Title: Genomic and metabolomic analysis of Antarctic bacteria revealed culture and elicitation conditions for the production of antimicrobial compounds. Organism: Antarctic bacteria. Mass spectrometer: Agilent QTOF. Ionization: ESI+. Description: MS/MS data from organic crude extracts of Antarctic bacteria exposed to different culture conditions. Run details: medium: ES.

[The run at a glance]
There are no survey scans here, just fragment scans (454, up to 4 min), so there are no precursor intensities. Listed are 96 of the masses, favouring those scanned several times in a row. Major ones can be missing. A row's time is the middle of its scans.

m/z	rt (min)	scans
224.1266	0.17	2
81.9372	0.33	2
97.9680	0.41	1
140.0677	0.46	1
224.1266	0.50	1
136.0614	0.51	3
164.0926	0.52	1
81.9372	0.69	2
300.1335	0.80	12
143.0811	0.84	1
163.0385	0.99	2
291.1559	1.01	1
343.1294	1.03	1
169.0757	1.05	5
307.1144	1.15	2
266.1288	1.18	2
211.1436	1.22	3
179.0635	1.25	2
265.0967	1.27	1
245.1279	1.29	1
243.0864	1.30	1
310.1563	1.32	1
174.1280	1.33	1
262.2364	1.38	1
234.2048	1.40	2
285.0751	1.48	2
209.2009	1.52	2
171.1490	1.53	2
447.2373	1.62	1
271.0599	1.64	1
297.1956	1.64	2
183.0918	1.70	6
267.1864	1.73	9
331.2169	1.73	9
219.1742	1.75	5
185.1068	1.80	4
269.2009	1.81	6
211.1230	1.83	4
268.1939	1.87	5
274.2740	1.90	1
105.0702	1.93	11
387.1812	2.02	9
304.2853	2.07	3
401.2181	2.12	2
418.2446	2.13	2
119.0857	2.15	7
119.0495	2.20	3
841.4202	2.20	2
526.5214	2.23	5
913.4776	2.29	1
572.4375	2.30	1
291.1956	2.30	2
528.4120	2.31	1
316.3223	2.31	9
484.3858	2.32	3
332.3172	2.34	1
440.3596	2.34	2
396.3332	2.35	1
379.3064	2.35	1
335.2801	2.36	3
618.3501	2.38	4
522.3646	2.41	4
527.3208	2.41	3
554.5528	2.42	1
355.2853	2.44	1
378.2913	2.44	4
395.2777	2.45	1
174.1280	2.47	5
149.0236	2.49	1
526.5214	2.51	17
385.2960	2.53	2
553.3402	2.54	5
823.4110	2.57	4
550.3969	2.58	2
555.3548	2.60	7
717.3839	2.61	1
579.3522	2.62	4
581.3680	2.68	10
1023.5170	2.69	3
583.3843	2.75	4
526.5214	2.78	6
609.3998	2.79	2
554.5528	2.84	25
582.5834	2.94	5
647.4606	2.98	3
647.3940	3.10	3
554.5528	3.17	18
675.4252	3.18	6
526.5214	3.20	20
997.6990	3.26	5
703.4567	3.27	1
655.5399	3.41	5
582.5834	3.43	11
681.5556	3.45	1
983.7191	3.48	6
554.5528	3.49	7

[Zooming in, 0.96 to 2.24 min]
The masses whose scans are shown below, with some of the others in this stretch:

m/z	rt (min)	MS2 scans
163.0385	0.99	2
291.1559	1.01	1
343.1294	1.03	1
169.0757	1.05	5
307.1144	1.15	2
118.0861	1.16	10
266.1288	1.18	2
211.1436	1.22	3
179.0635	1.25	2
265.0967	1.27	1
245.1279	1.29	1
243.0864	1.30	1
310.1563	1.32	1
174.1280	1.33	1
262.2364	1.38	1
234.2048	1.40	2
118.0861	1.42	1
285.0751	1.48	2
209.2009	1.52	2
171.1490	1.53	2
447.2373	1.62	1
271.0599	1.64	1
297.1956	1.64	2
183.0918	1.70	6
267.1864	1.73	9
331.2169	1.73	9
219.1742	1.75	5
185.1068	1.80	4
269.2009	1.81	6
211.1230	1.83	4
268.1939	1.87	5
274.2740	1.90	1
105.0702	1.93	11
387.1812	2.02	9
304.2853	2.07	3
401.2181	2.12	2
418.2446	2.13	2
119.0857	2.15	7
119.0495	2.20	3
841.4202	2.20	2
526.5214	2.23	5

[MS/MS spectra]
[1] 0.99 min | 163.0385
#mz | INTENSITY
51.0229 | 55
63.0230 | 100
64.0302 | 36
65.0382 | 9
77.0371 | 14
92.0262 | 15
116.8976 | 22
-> Best ion formula, uncertain: C9H7O3+.
Peaks:
51.0229 C4H3+
63.0230 C5H3+
65.0382 C5H5+
77.0371 C6H5+

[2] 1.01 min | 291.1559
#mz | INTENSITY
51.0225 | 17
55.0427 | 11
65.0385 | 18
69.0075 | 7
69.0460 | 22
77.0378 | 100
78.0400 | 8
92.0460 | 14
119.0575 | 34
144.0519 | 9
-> Fragments with one fitting formula: 69.0460 C3H5N2+, 69.0075 C2HN2O+, 65.0385 C5H5+. Tentative formulas, best first: C13H19N6O2+ 0.08. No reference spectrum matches.

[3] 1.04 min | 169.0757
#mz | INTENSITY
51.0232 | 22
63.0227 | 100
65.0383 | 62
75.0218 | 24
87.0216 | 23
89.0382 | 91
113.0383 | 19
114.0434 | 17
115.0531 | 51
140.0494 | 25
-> Tentatively Norharman, c1ccc2c(c1)[nH]c1cnccc12 (C11H8N2, [M+H]+).
Peaks:
51.0232 C4H3+
63.0227 C5H3+
65.0383 C5H5+
89.0382 C7H5+
113.0383 C9H5+
115.0531 C9H7+
140.0494 C10H6N+
Chance of each structure for C11H8N2 [M+H]+:
Norharman, c1ccc2c(c1)[nH]c1cnccc12 53%
C1=Cc2c[nH]c3cccc(c23)C=N1 4%
something else 43%

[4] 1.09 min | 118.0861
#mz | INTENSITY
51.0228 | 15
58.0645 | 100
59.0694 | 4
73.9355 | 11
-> Ion formula C5H12NO2+; adduct and structure open.
Peaks:
51.0228 C4H3+
58.0645 C3H8N+

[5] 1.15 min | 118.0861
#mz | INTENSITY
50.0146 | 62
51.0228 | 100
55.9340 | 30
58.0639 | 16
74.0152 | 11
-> Ion formula C5H12NO2+; adduct and structure open.
Peaks:
51.0228 C4H3+
58.0639 C3H8N+

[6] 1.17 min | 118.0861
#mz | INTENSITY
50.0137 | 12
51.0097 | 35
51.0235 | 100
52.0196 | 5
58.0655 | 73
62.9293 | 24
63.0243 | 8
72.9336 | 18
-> Ion formula C5H12NO2+; adduct and structure open.
Peaks:
51.0235 C4H3+
52.0196 C3H2N+
58.0655 C3H8N+

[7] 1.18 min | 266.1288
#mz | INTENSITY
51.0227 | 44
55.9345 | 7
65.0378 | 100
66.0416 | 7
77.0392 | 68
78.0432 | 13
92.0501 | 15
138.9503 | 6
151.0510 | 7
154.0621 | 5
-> Likely formula C16H15N3O ([M+H]+, ion C16H16N3O+).
Peaks:
51.0227 C4H3+
65.0378 C5H5+
77.0392 C6H5+
92.0501 C6H6N+

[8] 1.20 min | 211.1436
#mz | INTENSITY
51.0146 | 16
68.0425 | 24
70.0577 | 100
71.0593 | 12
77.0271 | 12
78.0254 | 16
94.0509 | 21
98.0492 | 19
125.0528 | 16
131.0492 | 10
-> Ion formula C11H19N2O2+; adduct and structure open. A better scan would help confirm this. Much of the strong signal is not assigned to this ion.

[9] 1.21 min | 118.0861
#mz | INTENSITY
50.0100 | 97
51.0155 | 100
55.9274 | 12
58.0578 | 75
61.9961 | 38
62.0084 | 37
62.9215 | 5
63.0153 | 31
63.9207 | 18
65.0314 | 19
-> Ion formula C5H12NO2+; adduct and structure open. A better scan would help confirm this. Much of the strong signal is not assigned to this ion.

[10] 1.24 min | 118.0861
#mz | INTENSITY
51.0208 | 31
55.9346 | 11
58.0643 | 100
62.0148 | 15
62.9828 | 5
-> Ion formula C5H12NO2+; adduct and structure open.
Peaks:
58.0643 C3H8N+

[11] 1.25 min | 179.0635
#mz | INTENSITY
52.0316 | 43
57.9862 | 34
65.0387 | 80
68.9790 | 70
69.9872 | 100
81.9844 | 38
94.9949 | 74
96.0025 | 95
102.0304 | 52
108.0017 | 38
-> Tentatively N,N-dimethyl-1,3-benzothiazol-2-amine, CN(C)c1nc2ccccc2s1 (C9H10N2S, [M+H]+).
Peaks:
65.0387 C5H5+
68.9790 C3HS+
94.9949 C5H3S+
Chance of each structure for C9H10N2S [M+H]+:
N,N-dimethyl-1,3-benzothiazol-2-amine, CN(C)c1nc2ccccc2s1 59%
something else 41%

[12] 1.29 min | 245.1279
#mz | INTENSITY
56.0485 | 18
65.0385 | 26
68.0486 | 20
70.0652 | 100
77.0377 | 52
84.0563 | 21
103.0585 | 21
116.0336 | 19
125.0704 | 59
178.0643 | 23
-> Likely formula C14H16N2O2 ([M+H]+, ion C14H17N2O2+).
Peaks:
56.0485 C3H6N+
65.0385 C5H5+
68.0486 C4H6N+
70.0652 C4H8N+
77.0377 C6H5+
125.0704 C6H9N2O+
178.0643 C13H8N+

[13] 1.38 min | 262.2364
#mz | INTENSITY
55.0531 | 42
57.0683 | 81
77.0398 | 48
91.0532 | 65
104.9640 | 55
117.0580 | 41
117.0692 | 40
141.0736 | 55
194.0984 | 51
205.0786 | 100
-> Ion formula C14H32NO3+; adduct and structure open. A better scan would help confirm this. Much of the strong signal is not assigned to this ion.

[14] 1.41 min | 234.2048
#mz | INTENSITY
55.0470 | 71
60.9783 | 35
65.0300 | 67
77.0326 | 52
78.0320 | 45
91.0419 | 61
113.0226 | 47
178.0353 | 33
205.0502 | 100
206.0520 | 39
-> Best ion formula, uncertain: C12H28NO3+. A better scan would help confirm this. Much of the strong signal is not assigned to this ion.

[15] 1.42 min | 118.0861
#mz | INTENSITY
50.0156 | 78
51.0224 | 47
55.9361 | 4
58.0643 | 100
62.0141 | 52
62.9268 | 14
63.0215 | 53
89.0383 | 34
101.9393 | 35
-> Ion formula C5H12NO2+; adduct and structure open.
Peaks:
51.0224 C4H3+
58.0643 C3H8N+

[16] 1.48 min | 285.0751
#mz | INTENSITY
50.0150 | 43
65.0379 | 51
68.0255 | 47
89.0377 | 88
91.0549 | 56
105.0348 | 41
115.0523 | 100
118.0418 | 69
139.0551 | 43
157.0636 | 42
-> Likely formula C16H12O5 ([M+H]+, ion C16H13O5+).
Peaks:
65.0379 C5H5+
89.0377 C7H5+
91.0549 C7H7+
105.0348 C7H5O+
115.0523 C9H7+
139.0551 C11H7+
157.0636 C11H9O+
Chance of each structure for C16H12O5 [M+H]+:
Glycitein, COc1cc2c(=O)c(-c3ccc(O)cc3)coc2cc1O 27%
something else 73%

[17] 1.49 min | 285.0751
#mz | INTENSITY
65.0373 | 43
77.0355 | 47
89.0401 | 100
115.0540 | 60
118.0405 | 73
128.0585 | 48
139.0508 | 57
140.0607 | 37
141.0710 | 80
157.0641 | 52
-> Likely formula C16H12O5 ([M+H]+, ion C16H13O5+).
Peaks:
65.0373 C5H5+
115.0540 C9H7+
141.0710 C11H9+
157.0641 C11H9O+
Chance of each structure for C16H12O5 [M+H]+:
Glycitein, COc1cc2c(=O)c(-c3ccc(O)cc3)coc2cc1O 26%
something else 74%

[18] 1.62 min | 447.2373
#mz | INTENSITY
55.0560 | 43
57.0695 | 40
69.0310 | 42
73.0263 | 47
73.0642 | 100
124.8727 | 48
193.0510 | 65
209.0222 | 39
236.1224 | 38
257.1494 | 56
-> Fragments with one fitting formula: 57.0695 C4H9+. No formula scored well. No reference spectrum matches.

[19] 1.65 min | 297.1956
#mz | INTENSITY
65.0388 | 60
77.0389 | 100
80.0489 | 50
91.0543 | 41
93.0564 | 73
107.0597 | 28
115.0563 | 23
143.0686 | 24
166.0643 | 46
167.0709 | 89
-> Likely formula C19H24N2O ([M+H]+, ion C19H25N2O+).
Peaks:
65.0388 C5H5+
77.0389 C6H5+
80.0489 C5H6N+
91.0543 C7H7+
107.0597 C6H7N2+
166.0643 C12H8N+

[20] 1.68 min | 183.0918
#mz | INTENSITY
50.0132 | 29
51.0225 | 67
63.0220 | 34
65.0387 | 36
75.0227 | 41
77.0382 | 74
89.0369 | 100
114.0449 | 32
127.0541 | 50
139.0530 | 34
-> Likely formula C12H10N2 ([M+H]+, ion C12H11N2+).
Peaks:
51.0225 C4H3+
63.0220 C5H3+
65.0387 C5H5+
77.0382 C6H5+
89.0369 C7H5+
127.0541 C10H7+
139.0530 C11H7+
Chance of each structure for C12H10N2 [M+H]+:
5,10-dihydrophenazine, c1ccc2c(c1)Nc1ccccc1N2 22%
something else 78%

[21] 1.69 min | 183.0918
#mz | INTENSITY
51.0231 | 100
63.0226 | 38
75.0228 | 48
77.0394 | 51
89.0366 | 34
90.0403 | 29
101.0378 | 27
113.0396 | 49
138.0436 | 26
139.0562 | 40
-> Likely formula C12H10N2 ([M+H]+, ion C12H11N2+).
Peaks:
51.0231 C4H3+
63.0226 C5H3+
77.0394 C6H5+
89.0366 C7H5+
101.0378 C8H5+
113.0396 C9H5+
Chance of each structure for C12H10N2 [M+H]+:
5,10-dihydrophenazine, c1ccc2c(c1)Nc1ccccc1N2 7%
9H-carbazol-3-amine, Nc1ccc2[nH]c3ccccc3c2c1 5%
something else 88%

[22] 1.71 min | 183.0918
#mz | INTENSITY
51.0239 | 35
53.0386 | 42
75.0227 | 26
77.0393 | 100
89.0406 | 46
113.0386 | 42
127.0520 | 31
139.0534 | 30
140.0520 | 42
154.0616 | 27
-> Likely formula C12H10N2 ([M+H]+, ion C12H11N2+).
Peaks:
51.0239 C4H3+
53.0386 C4H5+
77.0393 C6H5+
113.0386 C9H5+
139.0534 C11H7+
Chance of each structure for C12H10N2 [M+H]+:
5,10-dihydrophenazine, c1ccc2c(c1)Nc1ccccc1N2 7%
9H-carbazol-3-amine, Nc1ccc2[nH]c3ccccc3c2c1 5%
something else 88%

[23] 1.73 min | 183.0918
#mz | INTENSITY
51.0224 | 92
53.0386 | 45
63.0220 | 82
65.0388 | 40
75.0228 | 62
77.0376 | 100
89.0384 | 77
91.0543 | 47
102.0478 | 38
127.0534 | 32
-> Ion formula C12H11N2+; adduct and structure open.
Peaks:
51.0224 C4H3+
53.0386 C4H5+
63.0220 C5H3+
65.0388 C5H5+
77.0376 C6H5+
89.0384 C7H5+
91.0543 C7H7+
127.0534 C10H7+

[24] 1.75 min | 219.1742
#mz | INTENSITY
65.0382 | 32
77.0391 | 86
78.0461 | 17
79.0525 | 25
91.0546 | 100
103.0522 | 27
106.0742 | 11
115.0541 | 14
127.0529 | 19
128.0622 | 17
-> Ion formula C15H23O+; adduct and structure open.
Peaks:
65.0382 C5H5+
77.0391 C6H5+
79.0525 C6H7+
91.0546 C7H7+
115.0541 C9H7+

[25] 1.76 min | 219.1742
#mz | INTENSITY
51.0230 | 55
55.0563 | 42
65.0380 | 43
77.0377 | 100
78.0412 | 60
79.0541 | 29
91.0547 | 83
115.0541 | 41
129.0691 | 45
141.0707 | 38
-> Ion formula C15H23O+; adduct and structure open.
Peaks:
51.0230 C4H3+
65.0380 C5H5+
77.0377 C6H5+
79.0541 C6H7+
91.0547 C7H7+
115.0541 C9H7+

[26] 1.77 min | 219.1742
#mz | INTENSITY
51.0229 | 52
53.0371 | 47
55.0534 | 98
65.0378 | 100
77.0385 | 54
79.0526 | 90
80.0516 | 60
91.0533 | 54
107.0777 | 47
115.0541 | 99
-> Ion formula C15H23O+; adduct and structure open.
Peaks:
51.0229 C4H3+
53.0371 C4H5+
55.0534 C4H7+
65.0378 C5H5+
77.0385 C6H5+
79.0526 C6H7+
91.0533 C7H7+
115.0541 C9H7+

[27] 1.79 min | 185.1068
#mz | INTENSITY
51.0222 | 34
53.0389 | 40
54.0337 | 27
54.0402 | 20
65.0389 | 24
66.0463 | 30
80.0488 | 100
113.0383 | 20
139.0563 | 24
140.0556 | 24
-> Likely formula C12H12N2 ([M+H]+, ion C12H13N2+).
Peaks:
51.0222 C4H3+
53.0389 C4H5+
54.0337 C3H4N+
65.0389 C5H5+
80.0488 C5H6N+
113.0383 C9H5+

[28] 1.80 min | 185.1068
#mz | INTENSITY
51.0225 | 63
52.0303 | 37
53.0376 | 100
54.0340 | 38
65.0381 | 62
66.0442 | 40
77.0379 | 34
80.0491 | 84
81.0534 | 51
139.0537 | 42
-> Likely formula C12H12N2 ([M+H]+, ion C12H13N2+).
Peaks:
51.0225 C4H3+
53.0376 C4H5+
54.0340 C3H4N+
65.0381 C5H5+
77.0379 C6H5+
80.0491 C5H6N+
139.0537 C11H7+

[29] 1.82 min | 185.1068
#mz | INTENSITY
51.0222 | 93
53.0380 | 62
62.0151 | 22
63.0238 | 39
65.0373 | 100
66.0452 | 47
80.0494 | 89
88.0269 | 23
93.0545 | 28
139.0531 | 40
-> Likely formula C12H12N2 ([M+H]+, ion C12H13N2+).
Peaks:
51.0222 C4H3+
53.0380 C4H5+
63.0238 C5H3+
65.0373 C5H5+
80.0494 C5H6N+
139.0531 C11H7+

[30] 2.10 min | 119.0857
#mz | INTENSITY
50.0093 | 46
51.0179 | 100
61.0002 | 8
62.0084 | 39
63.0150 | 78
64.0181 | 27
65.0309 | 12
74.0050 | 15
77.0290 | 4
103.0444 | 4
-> Ion formula C9H11+; adduct and structure open. Much of the strong signal is not assigned to this ion.

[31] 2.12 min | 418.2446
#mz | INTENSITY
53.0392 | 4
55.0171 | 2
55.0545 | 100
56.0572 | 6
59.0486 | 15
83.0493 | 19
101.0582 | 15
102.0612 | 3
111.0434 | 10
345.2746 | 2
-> Best ion formula, uncertain: C20H36NO8+. The call may need more than this one scan.
Peaks:
53.0392 C4H5+
55.0545 C4H7+
59.0486 C3H7O+
83.0493 C5H7O+
101.0582 C5H9O2+
111.0434 C6H7O2+

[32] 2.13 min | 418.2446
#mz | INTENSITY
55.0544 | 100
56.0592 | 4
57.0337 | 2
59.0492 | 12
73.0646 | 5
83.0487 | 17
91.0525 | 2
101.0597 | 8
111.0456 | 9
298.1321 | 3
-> Best ion formula, uncertain: C20H36NO8+. The call may need more than this one scan.
Peaks:
55.0544 C4H7+
59.0492 C3H7O+
73.0646 C4H9O+
83.0487 C5H7O+
101.0597 C5H9O2+

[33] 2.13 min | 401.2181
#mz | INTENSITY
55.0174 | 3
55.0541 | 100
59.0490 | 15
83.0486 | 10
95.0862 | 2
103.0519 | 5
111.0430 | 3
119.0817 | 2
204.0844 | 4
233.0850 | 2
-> Fragments with one fitting formula: 59.0490 C3H7O+, 55.0541 C4H7+. No formula scored well. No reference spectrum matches.

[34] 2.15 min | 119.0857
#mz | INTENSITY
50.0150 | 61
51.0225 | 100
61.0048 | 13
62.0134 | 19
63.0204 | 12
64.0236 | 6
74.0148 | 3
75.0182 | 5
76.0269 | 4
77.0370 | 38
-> Ion formula C9H11+; adduct and structure open.
Peaks:
51.0225 C4H3+
77.0370 C6H5+

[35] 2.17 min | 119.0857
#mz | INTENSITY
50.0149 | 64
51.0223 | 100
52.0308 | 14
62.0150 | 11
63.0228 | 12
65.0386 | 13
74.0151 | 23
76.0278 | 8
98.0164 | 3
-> Ion formula C9H11+; adduct and structure open.
Peaks:
51.0223 C4H3+
63.0228 C5H3+
65.0386 C5H5+

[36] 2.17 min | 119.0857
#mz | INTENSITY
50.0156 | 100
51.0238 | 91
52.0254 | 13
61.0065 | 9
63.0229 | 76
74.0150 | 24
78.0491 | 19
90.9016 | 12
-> Ion formula C9H11+; adduct and structure open.
Peaks:
51.0238 C4H3+
63.0229 C5H3+

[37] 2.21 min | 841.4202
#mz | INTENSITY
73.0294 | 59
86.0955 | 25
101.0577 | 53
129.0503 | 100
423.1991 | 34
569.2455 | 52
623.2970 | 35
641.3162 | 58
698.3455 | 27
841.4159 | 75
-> Fragments with one fitting formula: 86.0955 C5H12N+, 73.0294 C3H5O2+. No formula scored well. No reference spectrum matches.

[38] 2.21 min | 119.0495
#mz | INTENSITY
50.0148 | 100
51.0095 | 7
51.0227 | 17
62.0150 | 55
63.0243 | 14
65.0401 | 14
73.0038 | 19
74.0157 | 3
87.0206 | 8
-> Likely formula C8H6O ([M+H]+, ion C8H7O+).
Peaks:
51.0227 C4H3+
63.0243 C5H3+

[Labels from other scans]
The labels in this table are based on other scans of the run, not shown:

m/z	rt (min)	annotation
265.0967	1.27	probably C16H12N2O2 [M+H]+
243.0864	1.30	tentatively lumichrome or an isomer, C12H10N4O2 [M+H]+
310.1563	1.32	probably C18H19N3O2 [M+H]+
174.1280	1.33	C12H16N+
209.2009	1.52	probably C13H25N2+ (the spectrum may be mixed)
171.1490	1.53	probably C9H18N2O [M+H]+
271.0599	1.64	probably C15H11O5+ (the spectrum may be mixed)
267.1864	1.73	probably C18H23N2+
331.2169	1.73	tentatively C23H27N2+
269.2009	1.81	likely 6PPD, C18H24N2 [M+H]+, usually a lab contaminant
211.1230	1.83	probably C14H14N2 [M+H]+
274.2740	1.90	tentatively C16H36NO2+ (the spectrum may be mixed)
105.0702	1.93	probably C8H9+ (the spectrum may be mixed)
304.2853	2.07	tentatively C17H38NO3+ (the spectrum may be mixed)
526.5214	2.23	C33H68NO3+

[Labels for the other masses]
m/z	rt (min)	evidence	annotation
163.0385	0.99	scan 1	tentatively C9H7O3+
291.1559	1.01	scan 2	no label
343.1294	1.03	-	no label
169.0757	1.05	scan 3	tentatively Norharman, C11H8N2 [M+H]+
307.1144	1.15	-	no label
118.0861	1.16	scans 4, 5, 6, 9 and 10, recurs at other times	C5H12NO2+ (perhaps background, or a peak's tail)
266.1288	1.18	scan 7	probably C16H15N3O [M+H]+
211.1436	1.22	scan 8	probably C11H19N2O2+ (the spectrum may be mixed)
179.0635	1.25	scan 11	tentatively N,N-dimethyl-1,3-benzothiazol-2-amine, C9H10N2S [M+H]+, usually a lab contaminant
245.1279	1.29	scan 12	probably C14H16N2O2 [M+H]+
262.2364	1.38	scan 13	probably C14H32NO3+ (the spectrum may be mixed)
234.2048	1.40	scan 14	tentatively C12H28NO3+ (the spectrum may be mixed)
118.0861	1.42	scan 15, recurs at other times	C5H12NO2+ (perhaps background, or a peak's tail)
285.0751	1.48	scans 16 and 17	probably C16H12O5 [M+H]+
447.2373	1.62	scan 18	no label
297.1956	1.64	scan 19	probably C19H24N2O [M+H]+
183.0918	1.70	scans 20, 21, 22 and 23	probably C12H10N2 [M+H]+
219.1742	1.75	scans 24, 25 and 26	C15H23O+
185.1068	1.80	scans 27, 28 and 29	probably C12H12N2 [M+H]+
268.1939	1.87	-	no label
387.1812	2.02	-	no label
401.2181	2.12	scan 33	no label
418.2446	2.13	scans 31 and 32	tentatively C20H36NO8+
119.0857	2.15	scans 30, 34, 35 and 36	probably C9H11+ (the spectrum may be mixed)
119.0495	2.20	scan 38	probably C8H6O [M+H]+
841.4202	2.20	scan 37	no label